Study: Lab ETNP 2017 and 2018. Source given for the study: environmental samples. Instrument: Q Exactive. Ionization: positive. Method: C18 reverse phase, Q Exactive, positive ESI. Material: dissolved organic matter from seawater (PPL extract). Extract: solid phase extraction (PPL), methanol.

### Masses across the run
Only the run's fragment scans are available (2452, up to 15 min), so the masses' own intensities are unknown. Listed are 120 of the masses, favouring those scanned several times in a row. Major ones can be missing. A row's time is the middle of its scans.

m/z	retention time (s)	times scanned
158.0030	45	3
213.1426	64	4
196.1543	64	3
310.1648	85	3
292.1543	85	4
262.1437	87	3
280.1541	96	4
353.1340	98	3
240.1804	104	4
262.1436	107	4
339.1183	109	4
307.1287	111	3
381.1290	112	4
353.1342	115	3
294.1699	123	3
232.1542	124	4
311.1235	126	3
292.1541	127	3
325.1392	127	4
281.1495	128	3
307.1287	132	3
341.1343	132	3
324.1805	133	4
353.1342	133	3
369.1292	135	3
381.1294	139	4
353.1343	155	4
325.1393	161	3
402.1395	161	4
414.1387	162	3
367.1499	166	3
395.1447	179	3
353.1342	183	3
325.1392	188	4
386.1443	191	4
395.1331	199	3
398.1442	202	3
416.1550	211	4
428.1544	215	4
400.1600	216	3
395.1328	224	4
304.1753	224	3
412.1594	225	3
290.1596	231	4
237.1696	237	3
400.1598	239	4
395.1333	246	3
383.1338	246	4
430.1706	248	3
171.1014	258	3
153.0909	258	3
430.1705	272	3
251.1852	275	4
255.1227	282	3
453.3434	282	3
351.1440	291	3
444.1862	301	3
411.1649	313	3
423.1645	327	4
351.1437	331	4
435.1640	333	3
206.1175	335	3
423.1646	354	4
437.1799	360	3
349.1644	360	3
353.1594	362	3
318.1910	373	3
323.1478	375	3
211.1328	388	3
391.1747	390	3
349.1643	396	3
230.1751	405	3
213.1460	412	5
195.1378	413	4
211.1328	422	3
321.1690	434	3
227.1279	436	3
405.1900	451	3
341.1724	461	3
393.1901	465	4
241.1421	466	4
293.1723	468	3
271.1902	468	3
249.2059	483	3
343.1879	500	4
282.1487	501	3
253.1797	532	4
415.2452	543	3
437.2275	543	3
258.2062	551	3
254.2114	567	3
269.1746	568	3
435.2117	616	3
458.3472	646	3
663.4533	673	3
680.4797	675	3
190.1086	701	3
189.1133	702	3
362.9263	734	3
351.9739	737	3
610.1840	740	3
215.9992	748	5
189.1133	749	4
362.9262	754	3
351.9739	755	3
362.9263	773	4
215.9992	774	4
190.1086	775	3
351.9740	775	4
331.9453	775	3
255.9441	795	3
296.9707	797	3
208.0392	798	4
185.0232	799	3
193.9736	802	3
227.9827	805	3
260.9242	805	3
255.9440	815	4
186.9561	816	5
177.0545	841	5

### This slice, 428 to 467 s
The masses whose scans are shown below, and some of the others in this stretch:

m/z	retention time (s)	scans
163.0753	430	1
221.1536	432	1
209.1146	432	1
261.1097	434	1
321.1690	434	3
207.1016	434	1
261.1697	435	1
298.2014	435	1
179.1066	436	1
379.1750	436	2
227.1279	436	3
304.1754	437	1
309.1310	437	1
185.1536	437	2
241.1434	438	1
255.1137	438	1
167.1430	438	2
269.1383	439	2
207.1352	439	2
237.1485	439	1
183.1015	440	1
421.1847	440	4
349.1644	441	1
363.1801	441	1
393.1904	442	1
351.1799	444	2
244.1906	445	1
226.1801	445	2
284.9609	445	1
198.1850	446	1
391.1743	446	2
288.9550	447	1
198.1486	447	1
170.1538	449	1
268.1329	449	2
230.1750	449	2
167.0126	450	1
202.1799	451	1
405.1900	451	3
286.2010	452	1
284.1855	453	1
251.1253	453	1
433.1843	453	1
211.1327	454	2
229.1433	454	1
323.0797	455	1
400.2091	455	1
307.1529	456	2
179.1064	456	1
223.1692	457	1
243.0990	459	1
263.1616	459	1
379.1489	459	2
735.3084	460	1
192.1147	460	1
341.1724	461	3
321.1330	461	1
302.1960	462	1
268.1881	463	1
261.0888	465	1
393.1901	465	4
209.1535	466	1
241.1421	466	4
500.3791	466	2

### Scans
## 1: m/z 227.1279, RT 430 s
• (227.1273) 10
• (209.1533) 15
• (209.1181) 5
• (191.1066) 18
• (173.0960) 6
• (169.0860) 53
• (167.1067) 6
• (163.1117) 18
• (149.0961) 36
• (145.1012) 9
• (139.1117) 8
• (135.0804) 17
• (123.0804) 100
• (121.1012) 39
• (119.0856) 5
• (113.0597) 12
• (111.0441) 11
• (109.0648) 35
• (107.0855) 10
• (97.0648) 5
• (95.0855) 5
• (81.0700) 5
Likely formula C12H18O4 ([M+H]+, ion C12H19O4+).
Peaks: m/z 81.0700 C6H9+ | m/z 95.0855 C7H11+ | m/z 97.0648 C6H9O+ | m/z 107.0855 C8H11+ | m/z 109.0648 C7H9O+ | m/z 111.0441 C6H7O2+ | m/z 113.0597 C6H9O2+ | m/z 119.0856 C9H11+ | m/z 121.1012 C9H13+ | m/z 123.0804 C8H11O+ | m/z 135.0804 C9H11O+ loss of C3H8O3 | m/z 139.1117 C9H15O+ loss of C3H4O3 | m/z 145.1012 C11H13+ | m/z 149.0961 C10H13O+ loss of C2H6O3 | m/z 163.1117 C11H15O+ loss of CH2O2 + H2O | m/z 167.1067 C10H15O2+ loss of C2H4O2 | m/z 169.0860 C9H13O3+ loss of C3H6O | m/z 173.0960 C12H13O+ loss of 3 H2O | m/z 191.1066 C12H15O2+ loss of 2 H2O | m/z 209.1181 C12H17O3+ loss of H2O | m/z 227.1273 C12H19O4+ precursor

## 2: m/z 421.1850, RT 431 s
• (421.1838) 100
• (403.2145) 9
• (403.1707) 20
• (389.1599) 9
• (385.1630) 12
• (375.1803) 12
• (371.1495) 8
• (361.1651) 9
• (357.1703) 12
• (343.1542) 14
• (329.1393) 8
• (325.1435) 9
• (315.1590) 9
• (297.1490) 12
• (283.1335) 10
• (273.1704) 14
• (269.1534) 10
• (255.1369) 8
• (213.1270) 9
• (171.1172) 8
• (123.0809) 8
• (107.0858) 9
Tentative composition C22H29O8+.
Peaks: m/z 107.0858 C8H11+ | m/z 123.0809 C8H11O+ | m/z 171.1172 C13H15+ | m/z 213.1270 C15H17O+ | m/z 269.1534 C18H21O2+ | m/z 273.1704 C14H25O5+ | m/z 283.1335 C18H19O3+ | m/z 297.1490 C19H21O3+ | m/z 315.1590 C19H23O4+ | m/z 325.1435 C20H21O4+ | m/z 329.1393 C19H21O5+ loss of C3H8O3 | m/z 343.1542 C20H23O5+ loss of C2H6O3 | m/z 357.1703 C21H25O5+ loss of CH2O2 + H2O | m/z 361.1651 C20H25O6+ loss of C2H4O2 | m/z 371.1495 C21H23O6+ | m/z 375.1803 C21H27O6+ loss of CH2O2 | m/z 389.1599 C21H25O7+ loss of CH4O | m/z 421.1838 C22H29O8+ precursor

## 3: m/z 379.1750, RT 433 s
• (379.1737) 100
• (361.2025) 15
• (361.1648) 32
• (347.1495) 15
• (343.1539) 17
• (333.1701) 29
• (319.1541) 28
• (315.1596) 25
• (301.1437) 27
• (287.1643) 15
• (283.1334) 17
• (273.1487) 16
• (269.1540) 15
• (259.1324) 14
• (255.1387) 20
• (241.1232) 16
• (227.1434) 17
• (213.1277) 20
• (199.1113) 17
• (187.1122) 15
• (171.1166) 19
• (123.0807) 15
Likely formula C20H26O7 ([M+H]+, ion C20H27O7+).
Peaks: m/z 123.0807 C8H11O+ | m/z 171.1166 C13H15+ | m/z 187.1122 C13H15O+ | m/z 199.1113 C14H15O+ | m/z 213.1277 C15H17O+ | m/z 227.1434 C16H19O+ | m/z 241.1232 C16H17O2+ | m/z 255.1387 C17H19O2+ | m/z 259.1324 C16H19O3+ | m/z 269.1540 C18H21O2+ | m/z 273.1487 C17H21O3+ | m/z 283.1334 C18H19O3+ | m/z 287.1643 C18H23O3+ loss of C2H4O4 | m/z 301.1437 C18H21O4+ loss of C2H6O3 | m/z 315.1596 C19H23O4+ loss of CH2O2 + H2O | m/z 319.1541 C18H23O5+ loss of C2H4O2 | m/z 333.1701 C19H25O5+ loss of CH2O2 | m/z 343.1539 C20H23O5+ loss of 2 H2O | m/z 347.1495 C19H23O6+ loss of CH4O | m/z 361.1648 C20H25O6+ loss of H2O | m/z 379.1737 C20H27O7+ precursor

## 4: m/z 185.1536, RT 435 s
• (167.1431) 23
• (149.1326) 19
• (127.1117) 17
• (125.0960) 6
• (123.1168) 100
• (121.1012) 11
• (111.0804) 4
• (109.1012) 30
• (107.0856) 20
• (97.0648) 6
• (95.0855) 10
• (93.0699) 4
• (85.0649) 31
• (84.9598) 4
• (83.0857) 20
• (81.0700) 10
Likely formula C11H20O2 ([M+H]+, ion C11H21O2+).
Peaks: m/z 81.0700 C6H9+ | m/z 83.0857 C6H11+ | m/z 85.0649 C5H9O+ | m/z 93.0699 C7H9+ | m/z 95.0855 C7H11+ loss of C4H10O2 | m/z 97.0648 C6H9O+ loss of C5H12O | m/z 107.0856 C8H11+ | m/z 109.1012 C8H13+ loss of C3H8O2 | m/z 121.1012 C9H13+ | m/z 123.1168 C9H15+ loss of C2H6O2 | m/z 125.0960 C8H13O+ loss of C3H8O | m/z 127.1117 C8H15O+ loss of C3H6O | m/z 149.1326 C11H17+ loss of 2 H2O | m/z 167.1431 C11H19O+ loss of H2O

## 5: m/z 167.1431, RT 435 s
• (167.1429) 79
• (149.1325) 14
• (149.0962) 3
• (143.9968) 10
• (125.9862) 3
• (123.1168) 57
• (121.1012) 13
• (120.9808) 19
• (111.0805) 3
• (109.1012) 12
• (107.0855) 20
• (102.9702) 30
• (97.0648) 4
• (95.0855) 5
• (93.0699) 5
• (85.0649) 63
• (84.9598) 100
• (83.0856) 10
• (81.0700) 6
Comes out with scan 4, and the two masses fit one molecule, C11H20O2, as [M+H]+ there and [M+H-H2O]+ here. The ion is then C11H19O+.
Peaks: m/z 81.0700 C6H9+ loss of C5H10O | m/z 83.0856 C6H11+ loss of C5H8O | m/z 85.0649 C5H9O+ loss of C6H10 | m/z 93.0699 C7H9+ loss of C4H10O | m/z 95.0855 C7H11+ loss of C4H8O | m/z 107.0855 C8H11+ loss of C3H8O | m/z 109.1012 C8H13+ loss of C3H6O | m/z 121.1012 C9H13+ loss of C2H6O | m/z 123.1168 C9H15+ loss of C2H4O | m/z 149.1325 C11H17+ loss of H2O | m/z 167.1429 C11H19O+ precursor
Chance of each structure for C11H18O [M+H]+: 2,6,6-Trimethyl-1-cyclohexene-1-acetaldehyde, CC1=C(CC=O)C(C)(C)CCC1, p=0.24 | not listed, p=0.76

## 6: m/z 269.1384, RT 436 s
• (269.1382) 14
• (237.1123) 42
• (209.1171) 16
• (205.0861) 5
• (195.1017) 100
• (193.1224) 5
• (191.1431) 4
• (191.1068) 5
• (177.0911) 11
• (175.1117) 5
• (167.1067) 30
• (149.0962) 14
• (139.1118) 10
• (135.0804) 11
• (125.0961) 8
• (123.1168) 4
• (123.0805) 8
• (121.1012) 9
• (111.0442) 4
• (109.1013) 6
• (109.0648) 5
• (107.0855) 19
Composition C14H21O5+; not identified further.
Peaks: m/z 107.0855 C8H11+ | m/z 109.0648 C7H9O+ | m/z 109.1013 C8H13+ | m/z 121.1012 C9H13+ | m/z 123.0805 C8H11O+ | m/z 123.1168 C9H15+ | m/z 125.0961 C8H13O+ | m/z 135.0804 C9H11O+ | m/z 139.1118 C9H15O+ | m/z 149.0962 C10H13O+ | m/z 167.1067 C10H15O2+ | m/z 175.1117 C12H15O+ loss of C2H6O4 | m/z 177.0911 C11H13O2+ loss of C3H8O3 | m/z 191.1068 C12H15O2+ loss of C2H6O3 | m/z 191.1431 C13H19O+ loss of CH2O4 | m/z 193.1224 C12H17O2+ loss of C2H4O3 | m/z 195.1017 C11H15O3+ loss of C3H6O2 | m/z 205.0861 C12H13O3+ | m/z 209.1171 C12H17O3+ loss of C2H4O2 | m/z 237.1123 C13H17O4+ loss of CH4O | m/z 269.1382 C14H21O5+ precursor

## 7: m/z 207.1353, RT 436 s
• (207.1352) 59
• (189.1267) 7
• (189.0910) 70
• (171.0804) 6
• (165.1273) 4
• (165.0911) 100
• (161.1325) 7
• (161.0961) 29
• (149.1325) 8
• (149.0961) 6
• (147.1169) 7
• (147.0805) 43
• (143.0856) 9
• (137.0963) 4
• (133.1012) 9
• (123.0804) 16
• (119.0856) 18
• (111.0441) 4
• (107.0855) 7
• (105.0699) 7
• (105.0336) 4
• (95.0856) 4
Elutes with scan 4, and the two masses fit one molecule, C11H20O2, as [M+H]+ there and [M+Na]+ here. So this ion is probably C11H20NaO2+.

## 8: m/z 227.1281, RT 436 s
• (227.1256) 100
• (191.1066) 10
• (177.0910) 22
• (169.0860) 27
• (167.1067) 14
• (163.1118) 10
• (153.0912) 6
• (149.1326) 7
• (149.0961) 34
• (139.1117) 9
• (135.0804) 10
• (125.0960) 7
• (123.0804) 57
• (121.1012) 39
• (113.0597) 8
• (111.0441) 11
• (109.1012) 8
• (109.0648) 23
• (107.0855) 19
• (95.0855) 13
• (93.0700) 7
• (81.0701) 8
Neutral losses: 2 H2O to 191.1066, C2H4O2 to 167.1067, CH2O2 + H2O to 163.1118, C5H8O4 to 95.0855. Ranked ion formulas (unconfirmed): C12H19O4+, score 0.88. Assuming C12H19O4+: assigned product ions: 191.1066 C12H15O2+, 177.0910 C11H13O2+, 169.0860 C9H13O3+, 167.1067 C10H15O2+, 163.1118 C11H15O+, 153.0912 C9H13O2+, 149.1326 C11H17+, 149.0961 C10H13O+, 139.1117 C9H15O+, 135.0804 C9H11O+, 125.0960 C8H13O+, 123.0804 C8H11O+, 121.1012 C9H13+, 113.0597 C6H9O2+, 111.0441 C6H7O2+, 109.1012 C8H13+, 109.0648 C7H9O+, 107.0855 C8H11+, 95.0855 C7H11+, 93.0700 C7H9+, 81.0701 C6H9+. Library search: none. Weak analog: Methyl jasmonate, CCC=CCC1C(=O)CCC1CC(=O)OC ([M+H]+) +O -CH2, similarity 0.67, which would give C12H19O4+.

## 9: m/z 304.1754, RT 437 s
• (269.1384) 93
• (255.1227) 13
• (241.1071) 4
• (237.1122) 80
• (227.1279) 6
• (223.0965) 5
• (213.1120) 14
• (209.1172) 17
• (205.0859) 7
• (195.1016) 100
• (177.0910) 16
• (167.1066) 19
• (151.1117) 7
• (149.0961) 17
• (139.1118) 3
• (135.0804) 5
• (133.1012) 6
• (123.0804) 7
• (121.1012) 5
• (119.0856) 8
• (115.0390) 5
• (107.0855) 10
Composition C14H26NO6+; not identified further.
Peaks: m/z 107.0855 C8H11+ | m/z 115.0390 C5H7O3+ | m/z 119.0856 C9H11+ | m/z 121.1012 C9H13+ | m/z 123.0804 C8H11O+ | m/z 133.1012 C10H13+ | m/z 135.0804 C9H11O+ | m/z 149.0961 C10H13O+ | m/z 151.1117 C10H15O+ | m/z 167.1066 C10H15O2+ | m/z 177.0910 C11H13O2+ | m/z 195.1016 C11H15O3+ | m/z 205.0859 C12H13O3+ | m/z 209.1172 C12H17O3+ | m/z 213.1120 C11H17O4+ loss of C3H9NO2 | m/z 223.0965 C12H15O4+ | m/z 227.1279 C12H19O4+ loss of C2H7NO2 | m/z 237.1122 C13H17O4+ | m/z 241.1071 C12H17O5+ | m/z 255.1227 C13H19O5+ | m/z 269.1384 C14H21O5+ loss of H2O + NH3

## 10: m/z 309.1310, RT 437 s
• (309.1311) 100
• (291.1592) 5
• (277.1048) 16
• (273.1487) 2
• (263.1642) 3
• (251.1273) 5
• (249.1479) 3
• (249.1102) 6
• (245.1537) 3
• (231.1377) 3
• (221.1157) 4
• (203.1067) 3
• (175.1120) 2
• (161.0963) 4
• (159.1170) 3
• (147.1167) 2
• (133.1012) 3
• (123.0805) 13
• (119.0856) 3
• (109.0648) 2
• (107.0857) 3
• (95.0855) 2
Tentative composition C14H22NaO6+.
Peaks: m/z 95.0855 C7H11+ | m/z 107.0857 C8H11+ | m/z 109.0648 C7H9O+ | m/z 119.0856 C9H11+ | m/z 123.0805 C8H11O+ | m/z 133.1012 C10H13+ | m/z 147.1167 C11H15+ | m/z 159.1170 C12H15+ | m/z 161.0963 C11H13O+ | m/z 175.1120 C12H15O+ | m/z 203.1067 C13H15O2+ | m/z 221.1157 C11H18NaO3+ loss of C3H4O3 | m/z 249.1102 C12H18NaO4+ loss of C2H4O2 | m/z 251.1273 C14H19O4+ | m/z 277.1048 C13H18NaO5+ loss of CH4O | m/z 309.1311 C14H22NaO6+ precursor

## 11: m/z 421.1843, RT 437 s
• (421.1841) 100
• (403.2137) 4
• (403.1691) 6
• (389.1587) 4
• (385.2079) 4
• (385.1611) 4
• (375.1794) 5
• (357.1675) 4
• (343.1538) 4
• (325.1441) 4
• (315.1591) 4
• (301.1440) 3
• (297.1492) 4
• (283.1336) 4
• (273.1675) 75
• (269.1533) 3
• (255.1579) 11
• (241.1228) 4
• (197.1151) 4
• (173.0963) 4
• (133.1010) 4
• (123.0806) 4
Composition C22H29O8+; not identified further. This scan alone may not settle the call.

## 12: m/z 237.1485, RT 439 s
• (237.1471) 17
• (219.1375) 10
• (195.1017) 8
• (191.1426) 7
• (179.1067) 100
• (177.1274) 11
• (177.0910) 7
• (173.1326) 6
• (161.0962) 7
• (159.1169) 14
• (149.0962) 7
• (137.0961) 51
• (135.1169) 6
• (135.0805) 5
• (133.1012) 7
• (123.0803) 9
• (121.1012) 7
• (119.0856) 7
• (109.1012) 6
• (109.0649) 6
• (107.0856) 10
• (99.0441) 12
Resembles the [M+H-2H2O]+ spectrum of Dihydroartemisinin (CC1CCC2C(C)C(O)OC3OC4(C)CCC1C32OO4, m/z 249.1485); the precursor differs by -C. 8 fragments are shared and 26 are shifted. Ion formula C14H21O3+. The formula is firmer than the structure.
Peaks: m/z 107.0856 C8H11+ | m/z 109.0649 C7H9O+ | m/z 109.1012 C8H13+ | m/z 119.0856 C9H11+ | m/z 121.1012 C9H13+ | m/z 123.0803 C8H11O+ | m/z 133.1012 C10H13+ | m/z 135.0805 C9H11O+ | m/z 135.1169 C10H15+ | m/z 137.0961 C9H13O+ | m/z 149.0962 C10H13O+ loss of C4H8O2 | m/z 159.1169 C12H15+ loss of C2H6O3 | m/z 161.0962 C11H13O+ loss of C3H8O2 | m/z 173.1326 C13H17+ loss of CH2O2 + H2O | m/z 177.1274 C12H17O+ loss of C2H4O2 | m/z 179.1067 C11H15O2+ loss of C3H6O | m/z 191.1426 C13H19O+ loss of CH2O2 | m/z 219.1375 C14H19O2+ loss of H2O | m/z 237.1471 C14H21O3+ precursor

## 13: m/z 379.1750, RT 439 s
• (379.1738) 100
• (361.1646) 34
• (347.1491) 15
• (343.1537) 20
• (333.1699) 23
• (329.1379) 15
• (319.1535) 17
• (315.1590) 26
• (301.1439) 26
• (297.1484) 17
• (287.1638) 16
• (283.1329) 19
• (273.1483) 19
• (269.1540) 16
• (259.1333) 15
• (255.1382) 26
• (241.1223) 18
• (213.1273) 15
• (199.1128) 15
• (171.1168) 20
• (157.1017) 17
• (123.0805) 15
Likely formula C20H26O7 ([M+H]+, ion C20H27O7+).
Peaks: m/z 123.0805 C8H11O+ | m/z 157.1017 C12H13+ | m/z 171.1168 C13H15+ | m/z 213.1273 C15H17O+ | m/z 241.1223 C16H17O2+ | m/z 255.1382 C17H19O2+ | m/z 259.1333 C16H19O3+ | m/z 269.1540 C18H21O2+ | m/z 273.1483 C17H21O3+ | m/z 283.1329 C18H19O3+ | m/z 287.1638 C18H23O3+ loss of C2H4O4 | m/z 297.1484 C19H21O3+ | m/z 301.1439 C18H21O4+ loss of C2H6O3 | m/z 315.1590 C19H23O4+ loss of CH2O2 + H2O | m/z 319.1535 C18H23O5+ loss of C2H4O2 | m/z 329.1379 C19H21O5+ | m/z 333.1699 C19H25O5+ loss of CH2O2 | m/z 343.1537 C20H23O5+ loss of 2 H2O | m/z 347.1491 C19H23O6+ loss of CH4O | m/z 361.1646 C20H25O6+ loss of H2O | m/z 379.1738 C20H27O7+ precursor

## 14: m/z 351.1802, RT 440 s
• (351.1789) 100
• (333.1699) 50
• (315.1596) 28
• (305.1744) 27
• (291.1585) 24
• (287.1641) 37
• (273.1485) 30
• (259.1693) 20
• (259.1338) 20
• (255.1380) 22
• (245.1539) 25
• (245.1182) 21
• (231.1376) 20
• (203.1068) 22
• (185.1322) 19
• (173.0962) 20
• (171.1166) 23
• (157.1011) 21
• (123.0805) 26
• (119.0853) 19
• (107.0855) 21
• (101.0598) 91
Likely formula C19H26O6 ([M+H]+, ion C19H27O6+).
Peaks: m/z 101.0598 C5H9O2+ | m/z 107.0855 C8H11+ | m/z 119.0853 C9H11+ | m/z 123.0805 C8H11O+ | m/z 157.1011 C12H13+ | m/z 171.1166 C13H15+ | m/z 173.0962 C12H13O+ | m/z 185.1322 C14H17+ | m/z 203.1068 C13H15O2+ | m/z 231.1376 C15H19O2+ | m/z 245.1539 C16H21O2+ | m/z 255.1380 C17H19O2+ | m/z 259.1338 C16H19O3+ loss of C3H8O3 | m/z 259.1693 C17H23O2+ loss of C2H4O4 | m/z 273.1485 C17H21O3+ loss of C2H6O3 | m/z 287.1641 C18H23O3+ loss of CH2O2 + H2O | m/z 291.1585 C17H23O4+ loss of C2H4O2 | m/z 305.1744 C18H25O4+ loss of CH2O2 | m/z 315.1596 C19H23O4+ loss of 2 H2O | m/z 333.1699 C19H25O5+ loss of H2O | m/z 351.1789 C19H27O6+ precursor

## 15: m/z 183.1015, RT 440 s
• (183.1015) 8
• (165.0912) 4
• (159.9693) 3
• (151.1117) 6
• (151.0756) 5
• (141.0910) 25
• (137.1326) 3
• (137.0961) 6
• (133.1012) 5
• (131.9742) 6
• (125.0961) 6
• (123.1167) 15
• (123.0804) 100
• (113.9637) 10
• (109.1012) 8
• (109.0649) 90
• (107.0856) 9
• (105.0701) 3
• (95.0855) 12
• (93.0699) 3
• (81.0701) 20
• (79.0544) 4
Composition C10H15O3+; not identified further.
Peaks: m/z 79.0544 C6H7+ | m/z 81.0701 C6H9+ | m/z 95.0855 C7H11+ loss of C3H4O3 | m/z 107.0856 C8H11+ loss of C2H4O3 | m/z 109.0649 C7H9O+ loss of C3H6O2 | m/z 109.1012 C8H13+ loss of C2H2O3 | m/z 123.0804 C8H11O+ loss of C2H4O2 | m/z 125.0961 C8H13O+ loss of C2H2O2 | m/z 137.0961 C9H13O+ loss of CH2O2 | m/z 141.0910 C8H13O2+ loss of C2H2O | m/z 151.0756 C9H11O2+ loss of CH4O | m/z 183.1015 C10H15O3+ precursor

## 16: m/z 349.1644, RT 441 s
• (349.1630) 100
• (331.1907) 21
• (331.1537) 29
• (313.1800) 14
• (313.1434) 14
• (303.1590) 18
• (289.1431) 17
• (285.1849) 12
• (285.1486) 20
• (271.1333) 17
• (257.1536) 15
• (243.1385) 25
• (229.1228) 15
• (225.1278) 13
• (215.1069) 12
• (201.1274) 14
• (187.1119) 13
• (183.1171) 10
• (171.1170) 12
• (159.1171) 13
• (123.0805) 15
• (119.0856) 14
Composition C19H25O6+; not identified further.
Peaks: m/z 119.0856 C9H11+ | m/z 123.0805 C8H11O+ | m/z 159.1171 C12H15+ | m/z 171.1170 C13H15+ | m/z 183.1171 C14H15+ | m/z 187.1119 C13H15O+ | m/z 201.1274 C14H17O+ | m/z 215.1069 C14H15O2+ | m/z 225.1278 C16H17O+ | m/z 229.1228 C15H17O2+ | m/z 243.1385 C16H19O2+ | m/z 257.1536 C17H21O2+ loss of C2H4O4 | m/z 271.1333 C17H19O3+ loss of C2H6O3 | m/z 285.1486 C18H21O3+ loss of CH2O2 + H2O | m/z 289.1431 C17H21O4+ loss of C2H4O2 | m/z 303.1590 C18H23O4+ loss of CH2O2 | m/z 313.1434 C19H21O4+ loss of 2 H2O | m/z 331.1537 C19H23O5+ loss of H2O | m/z 349.1630 C19H25O6+ precursor

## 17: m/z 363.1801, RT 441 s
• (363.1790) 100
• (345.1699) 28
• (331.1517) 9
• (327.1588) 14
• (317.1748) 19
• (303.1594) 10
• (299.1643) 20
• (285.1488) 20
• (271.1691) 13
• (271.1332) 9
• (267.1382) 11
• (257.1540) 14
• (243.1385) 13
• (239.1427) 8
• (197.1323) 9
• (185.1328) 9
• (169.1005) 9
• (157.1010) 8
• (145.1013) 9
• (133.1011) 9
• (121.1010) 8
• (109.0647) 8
Likely formula C20H26O6 ([M+H]+, ion C20H27O6+).
Peaks: m/z 109.0647 C7H9O+ | m/z 121.1010 C9H13+ | m/z 133.1011 C10H13+ | m/z 145.1013 C11H13+ | m/z 157.1010 C12H13+ | m/z 169.1005 C13H13+ | m/z 185.1328 C14H17+ | m/z 197.1323 C15H17+ | m/z 239.1427 C17H19O+ | m/z 243.1385 C16H19O2+ | m/z 257.1540 C17H21O2+ | m/z 267.1382 C18H19O2+ | m/z 271.1332 C17H19O3+ loss of C3H8O3 | m/z 271.1691 C18H23O2+ loss of C2H4O4 | m/z 285.1488 C18H21O3+ loss of C2H6O3 | m/z 299.1643 C19H23O3+ loss of CH2O2 + H2O | m/z 303.1594 C18H23O4+ loss of C2H4O2 | m/z 317.1748 C19H25O4+ loss of CH2O2 | m/z 327.1588 C20H23O4+ loss of 2 H2O | m/z 345.1699 C20H25O5+ loss of H2O | m/z 363.1790 C20H27O6+ precursor

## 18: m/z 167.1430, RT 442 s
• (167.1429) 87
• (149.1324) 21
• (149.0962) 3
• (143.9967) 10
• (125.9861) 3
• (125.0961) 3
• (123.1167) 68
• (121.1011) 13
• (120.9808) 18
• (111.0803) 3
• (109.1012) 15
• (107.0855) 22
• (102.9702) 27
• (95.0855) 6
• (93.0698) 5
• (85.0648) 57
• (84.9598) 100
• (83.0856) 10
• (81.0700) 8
Comes out with scan 4, and the two masses fit one molecule, C11H20O2, as [M+H]+ there and [M+H-H2O]+ here. That would make the ion C11H19O+.
Peaks: m/z 81.0700 C6H9+ loss of C5H10O | m/z 83.0856 C6H11+ loss of C5H8O | m/z 85.0648 C5H9O+ loss of C6H10 | m/z 93.0698 C7H9+ loss of C4H10O | m/z 95.0855 C7H11+ loss of C4H8O | m/z 107.0855 C8H11+ loss of C3H8O | m/z 109.1012 C8H13+ loss of C3H6O | m/z 121.1011 C9H13+ loss of C2H6O | m/z 123.1167 C9H15+ loss of C2H4O | m/z 149.1324 C11H17+ loss of H2O | m/z 167.1429 C11H19O+ precursor
Chance of each structure for C11H18O [M+H]+: 2,6,6-Trimethyl-1-cyclohexene-1-acetaldehyde, CC1=C(CC=O)C(C)(C)CCC1, p=0.24 | not listed, p=0.76

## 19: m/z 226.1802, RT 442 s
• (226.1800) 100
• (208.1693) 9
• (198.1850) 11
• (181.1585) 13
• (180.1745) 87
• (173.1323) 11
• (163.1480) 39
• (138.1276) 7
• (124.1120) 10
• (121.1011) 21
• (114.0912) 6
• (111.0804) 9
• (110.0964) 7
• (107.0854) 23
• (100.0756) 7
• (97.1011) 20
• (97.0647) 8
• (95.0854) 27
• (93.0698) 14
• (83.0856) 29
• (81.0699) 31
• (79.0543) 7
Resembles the [M+H-H2O]+ spectrum of Brassylic acid (O=C(O)CCCCCCCCCCCC(=O)O, m/z 227.1642); the precursor differs by +HN -O. 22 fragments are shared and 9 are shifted. Ion formula C13H24NO2+. Suggests O replaced by NH (such as acid to amide). The scaffold is a hypothesis.
Peaks: m/z 79.0543 C6H7+ | m/z 81.0699 C6H9+ | m/z 83.0856 C6H11+ | m/z 93.0698 C7H9+ | m/z 95.0854 C7H11+ | m/z 97.0647 C6H9O+ | m/z 97.1011 C7H13+ | m/z 100.0756 C5H10NO+ | m/z 107.0854 C8H11+ | m/z 110.0964 C7H12N+ | m/z 111.0804 C7H11O+ | m/z 114.0912 C6H12NO+ | m/z 121.1011 C9H13+ | m/z 124.1120 C8H14N+ | m/z 138.1276 C9H16N+ loss of C4H8O2 | m/z 163.1480 C12H19+ loss of CH5NO2 | m/z 173.1323 C13H17+ loss of 2 H2O + NH3 | m/z 180.1745 C12H22N+ loss of CH2O2 | m/z 181.1585 C12H21O+ loss of CH3NO | m/z 208.1693 C13H22NO+ loss of H2O | m/z 226.1800 C13H24NO2+ precursor

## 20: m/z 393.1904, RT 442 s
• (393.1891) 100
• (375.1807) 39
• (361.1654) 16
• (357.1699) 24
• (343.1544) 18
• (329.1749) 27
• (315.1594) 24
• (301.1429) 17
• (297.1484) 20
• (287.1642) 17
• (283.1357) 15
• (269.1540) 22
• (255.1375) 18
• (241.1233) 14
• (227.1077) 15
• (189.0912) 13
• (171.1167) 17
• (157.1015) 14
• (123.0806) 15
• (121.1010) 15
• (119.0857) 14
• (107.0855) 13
Likely formula C21H28O7 ([M+H]+, ion C21H29O7+). Class: Prenol lipids.
Peaks: m/z 107.0855 C8H11+ | m/z 119.0857 C9H11+ | m/z 121.1010 C9H13+ | m/z 123.0806 C8H11O+ | m/z 157.1015 C12H13+ | m/z 171.1167 C13H15+ | m/z 189.0912 C12H13O2+ | m/z 255.1375 C17H19O2+ | m/z 269.1540 C18H21O2+ | m/z 287.1642 C18H23O3+ | m/z 297.1484 C19H21O3+ | m/z 301.1429 C18H21O4+ loss of C3H8O3 | m/z 315.1594 C19H23O4+ loss of C2H6O3 | m/z 329.1749 C20H25O4+ loss of CH2O2 + H2O | m/z 343.1544 C20H23O5+ | m/z 357.1699 C21H25O5+ loss of 2 H2O | m/z 361.1654 C20H25O6+ loss of CH4O | m/z 375.1807 C21H27O6+ loss of H2O | m/z 393.1891 C21H29O7+ precursor

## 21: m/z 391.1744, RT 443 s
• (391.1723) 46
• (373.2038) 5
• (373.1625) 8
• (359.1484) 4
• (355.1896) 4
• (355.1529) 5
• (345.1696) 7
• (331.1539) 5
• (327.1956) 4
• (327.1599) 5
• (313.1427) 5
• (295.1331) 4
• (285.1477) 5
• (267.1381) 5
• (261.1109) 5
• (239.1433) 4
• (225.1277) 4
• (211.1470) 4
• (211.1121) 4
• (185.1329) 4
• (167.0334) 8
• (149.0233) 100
Likely formula C21H26O7 ([M+H]+, ion C21H27O7+).
Peaks: m/z 149.0233 C8H5O3+ | m/z 167.0334 C8H7O4+ | m/z 225.1277 C16H17O+ | m/z 239.1433 C17H19O+ | m/z 267.1381 C18H19O2+ | m/z 285.1477 C18H21O3+ | m/z 295.1331 C19H19O3+ | m/z 313.1427 C19H21O4+ loss of C2H6O3 | m/z 327.1599 C20H23O4+ loss of CH2O2 + H2O | m/z 331.1539 C19H23O5+ loss of C2H4O2 | m/z 345.1696 C20H25O5+ loss of CH2O2 | m/z 355.1529 C21H23O5+ loss of 2 H2O | m/z 359.1484 C20H23O6+ loss of CH4O | m/z 391.1723 C21H27O7+ precursor

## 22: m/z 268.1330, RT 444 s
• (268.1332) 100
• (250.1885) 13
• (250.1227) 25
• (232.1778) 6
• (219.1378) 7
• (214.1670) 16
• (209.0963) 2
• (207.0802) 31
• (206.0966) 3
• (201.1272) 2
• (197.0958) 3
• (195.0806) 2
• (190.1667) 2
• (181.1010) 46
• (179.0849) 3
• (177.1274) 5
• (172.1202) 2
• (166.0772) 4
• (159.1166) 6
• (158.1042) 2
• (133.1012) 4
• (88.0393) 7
Likely formula C17H17NO2 ([M+H]+, ion C17H18NO2+).
Peaks: m/z 88.0393 C3H6NO2+ | m/z 133.1012 C10H13+ | m/z 159.1166 C12H15+ | m/z 179.0849 C14H11+ loss of C3H7NO2 | m/z 181.1010 C14H13+ loss of C3H5NO2 | m/z 195.0806 C14H11O+ loss of C3H7NO | m/z 197.0958 C14H13O+ loss of C3H5NO | m/z 201.1272 C14H17O+ loss of C3HNO | m/z 206.0966 C15H12N+ loss of C2H6O2 | m/z 207.0802 C15H11O+ loss of C2H7NO | m/z 209.0963 C15H13O+ loss of C2H5NO | m/z 250.1227 C17H16NO+ loss of H2O | m/z 268.1332 C17H18NO2+ precursor

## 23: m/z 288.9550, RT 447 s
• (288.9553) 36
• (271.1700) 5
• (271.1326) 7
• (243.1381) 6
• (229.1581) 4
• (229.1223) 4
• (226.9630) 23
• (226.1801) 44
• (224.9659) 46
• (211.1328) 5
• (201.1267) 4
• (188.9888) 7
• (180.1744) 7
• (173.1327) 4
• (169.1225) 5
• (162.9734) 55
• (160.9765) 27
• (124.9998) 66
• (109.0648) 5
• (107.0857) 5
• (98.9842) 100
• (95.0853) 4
No confident formula. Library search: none.

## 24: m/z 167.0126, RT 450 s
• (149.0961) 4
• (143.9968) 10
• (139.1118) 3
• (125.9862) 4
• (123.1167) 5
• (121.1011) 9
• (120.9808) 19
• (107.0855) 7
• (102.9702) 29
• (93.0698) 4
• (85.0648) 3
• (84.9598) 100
Reads as inorganic or metal-containing ion.

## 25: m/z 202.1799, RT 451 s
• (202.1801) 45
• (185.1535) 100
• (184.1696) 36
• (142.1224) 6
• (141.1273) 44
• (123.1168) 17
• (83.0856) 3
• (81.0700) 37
Composition C11H24NO2+; not identified further.
Peaks: m/z 81.0700 C6H9+ | m/z 123.1168 C9H15+ | m/z 141.1273 C9H17O+ loss of C2H7NO | m/z 142.1224 C8H16NO+ loss of C3H8O | m/z 184.1696 C11H22NO+ loss of H2O | m/z 185.1535 C11H21O2+ loss of NH3 | m/z 202.1801 C11H24NO2+ precursor

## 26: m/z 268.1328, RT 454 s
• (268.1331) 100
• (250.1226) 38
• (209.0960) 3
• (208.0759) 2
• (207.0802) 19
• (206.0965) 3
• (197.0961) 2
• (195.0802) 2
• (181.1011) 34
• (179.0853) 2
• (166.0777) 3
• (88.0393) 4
Likely formula C17H17NO2 ([M+H]+, ion C17H18NO2+).
Peaks: m/z 88.0393 C3H6NO2+ | m/z 179.0853 C14H11+ loss of C3H7NO2 | m/z 181.1011 C14H13+ loss of C3H5NO2 | m/z 195.0802 C14H11O+ loss of C3H7NO | m/z 197.0961 C14H13O+ loss of C3H5NO | m/z 206.0965 C15H12N+ loss of C2H6O2 | m/z 207.0802 C15H11O+ loss of C2H7NO | m/z 208.0759 C14H10NO+ loss of C3H8O | m/z 209.0960 C15H13O+ loss of C2H5NO | m/z 250.1226 C17H16NO+ loss of H2O | m/z 268.1331 C17H18NO2+ precursor

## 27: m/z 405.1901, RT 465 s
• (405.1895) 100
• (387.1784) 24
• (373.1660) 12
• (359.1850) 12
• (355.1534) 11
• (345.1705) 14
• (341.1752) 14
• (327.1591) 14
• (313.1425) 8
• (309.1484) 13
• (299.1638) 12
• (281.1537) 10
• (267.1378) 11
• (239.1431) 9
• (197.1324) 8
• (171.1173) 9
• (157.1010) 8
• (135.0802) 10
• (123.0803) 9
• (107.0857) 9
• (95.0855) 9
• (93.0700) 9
Likely formula C22H28O7 ([M+H]+, ion C22H29O7+).
Peaks: m/z 93.0700 C7H9+ | m/z 95.0855 C7H11+ | m/z 107.0857 C8H11+ | m/z 123.0803 C8H11O+ | m/z 135.0802 C9H11O+ | m/z 157.1010 C12H13+ | m/z 171.1173 C13H15+ | m/z 197.1324 C15H17+ | m/z 239.1431 C17H19O+ | m/z 267.1378 C18H19O2+ | m/z 281.1537 C19H21O2+ | m/z 299.1638 C19H23O3+ | m/z 309.1484 C20H21O3+ | m/z 313.1425 C19H21O4+ loss of C3H8O3 | m/z 327.1591 C20H23O4+ loss of C2H6O3 | m/z 341.1752 C21H25O4+ loss of CH2O2 + H2O | m/z 345.1705 C20H25O5+ loss of C2H4O2 | m/z 355.1534 C21H23O5+ | m/z 359.1850 C21H27O5+ loss of CH2O2 | m/z 405.1895 C22H29O7+ precursor

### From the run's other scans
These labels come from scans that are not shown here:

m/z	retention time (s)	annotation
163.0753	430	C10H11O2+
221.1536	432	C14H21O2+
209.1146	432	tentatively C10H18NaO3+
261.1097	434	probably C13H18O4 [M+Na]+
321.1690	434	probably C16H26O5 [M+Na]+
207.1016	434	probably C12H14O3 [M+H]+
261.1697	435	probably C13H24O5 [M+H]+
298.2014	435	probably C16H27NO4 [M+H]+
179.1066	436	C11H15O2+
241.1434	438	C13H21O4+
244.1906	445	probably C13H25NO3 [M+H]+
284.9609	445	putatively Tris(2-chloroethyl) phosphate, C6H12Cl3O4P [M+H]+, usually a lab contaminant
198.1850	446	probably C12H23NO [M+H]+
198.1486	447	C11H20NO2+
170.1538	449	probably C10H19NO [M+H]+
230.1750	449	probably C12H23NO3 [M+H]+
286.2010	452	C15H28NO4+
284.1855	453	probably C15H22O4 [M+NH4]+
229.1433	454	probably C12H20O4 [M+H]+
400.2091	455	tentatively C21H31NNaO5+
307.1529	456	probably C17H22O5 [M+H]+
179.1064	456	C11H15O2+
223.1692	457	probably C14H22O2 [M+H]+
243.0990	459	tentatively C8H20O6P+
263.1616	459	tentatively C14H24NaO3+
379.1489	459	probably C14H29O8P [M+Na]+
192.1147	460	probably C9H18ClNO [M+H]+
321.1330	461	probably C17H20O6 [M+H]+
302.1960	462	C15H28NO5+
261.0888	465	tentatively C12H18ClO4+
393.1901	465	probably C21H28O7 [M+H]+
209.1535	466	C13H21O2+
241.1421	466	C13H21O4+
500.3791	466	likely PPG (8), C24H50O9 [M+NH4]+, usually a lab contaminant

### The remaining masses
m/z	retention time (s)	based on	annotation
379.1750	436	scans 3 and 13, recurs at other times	probably C20H26O7 [M+H]+ (perhaps background, or a peak's tail)
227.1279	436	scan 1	probably C12H18O4 [M+H]+
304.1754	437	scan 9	C14H26NO6+
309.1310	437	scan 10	tentatively C14H22NaO6+
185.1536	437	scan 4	probably C11H20O2 [M+H]+
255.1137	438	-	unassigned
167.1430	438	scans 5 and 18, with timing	probably [M+H-H2O]+ of the molecule that gives 185.1536 (C11H20O2)
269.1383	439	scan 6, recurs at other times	C14H21O5+ (perhaps background, or a peak's tail)
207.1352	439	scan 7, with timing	probably [M+Na]+ of the molecule that gives 185.1536 (C11H20O2)
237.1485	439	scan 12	C14H21O3+
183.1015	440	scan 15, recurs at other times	C10H15O3+ (perhaps background, or a peak's tail)
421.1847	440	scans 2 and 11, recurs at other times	tentatively C22H29O8+ (perhaps background, or a peak's tail)
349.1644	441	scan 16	C19H25O6+
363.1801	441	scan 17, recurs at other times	probably C20H26O6 [M+H]+ (perhaps background, or a peak's tail)
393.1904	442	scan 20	probably C21H28O7 [M+H]+
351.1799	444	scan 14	probably C19H26O6 [M+H]+
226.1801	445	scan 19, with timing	probably [M+H-H2O]+ of the molecule that gives 244.1906 (C13H25NO3)
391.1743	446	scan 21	probably C21H26O7 [M+H]+
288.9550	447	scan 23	unassigned
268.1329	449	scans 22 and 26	probably C17H17NO2 [M+H]+
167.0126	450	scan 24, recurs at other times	probably an inorganic or metal-containing ion (perhaps background, or a peak's tail)
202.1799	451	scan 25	C11H24NO2+
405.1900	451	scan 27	probably C22H28O7 [M+H]+
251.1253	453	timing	probably [M+Na]+ of the molecule that gives 229.1433 (C12H20O4)
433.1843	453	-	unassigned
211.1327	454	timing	probably [M+H-H2O]+ of the molecule that gives 229.1433 (C12H20O4)
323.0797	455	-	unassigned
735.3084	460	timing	probably [2M+Na]+ of the molecule that gives 379.1489 (C14H29O8P)
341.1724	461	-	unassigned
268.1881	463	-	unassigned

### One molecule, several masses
- At 437 s, 3 masses probably come from one molecule, C11H20O2: 185.1536 [M+H]+, 207.1352 [M+Na]+ and 167.1430 [M+H-H2O]+.
- At 445 s, 2 masses probably come from one molecule, C13H25NO3: 244.1906 [M+H]+ and 226.1801 [M+H-H2O]+.
- At 454 s, 3 masses probably come from one molecule, C12H20O4: 229.1433 [M+H]+, 251.1253 [M+Na]+ and 211.1327 [M+H-H2O]+.
- At 459 s, 2 masses probably come from one molecule, C14H29O8P: 379.1489 [M+Na]+ and 735.3084 [2M+Na]+.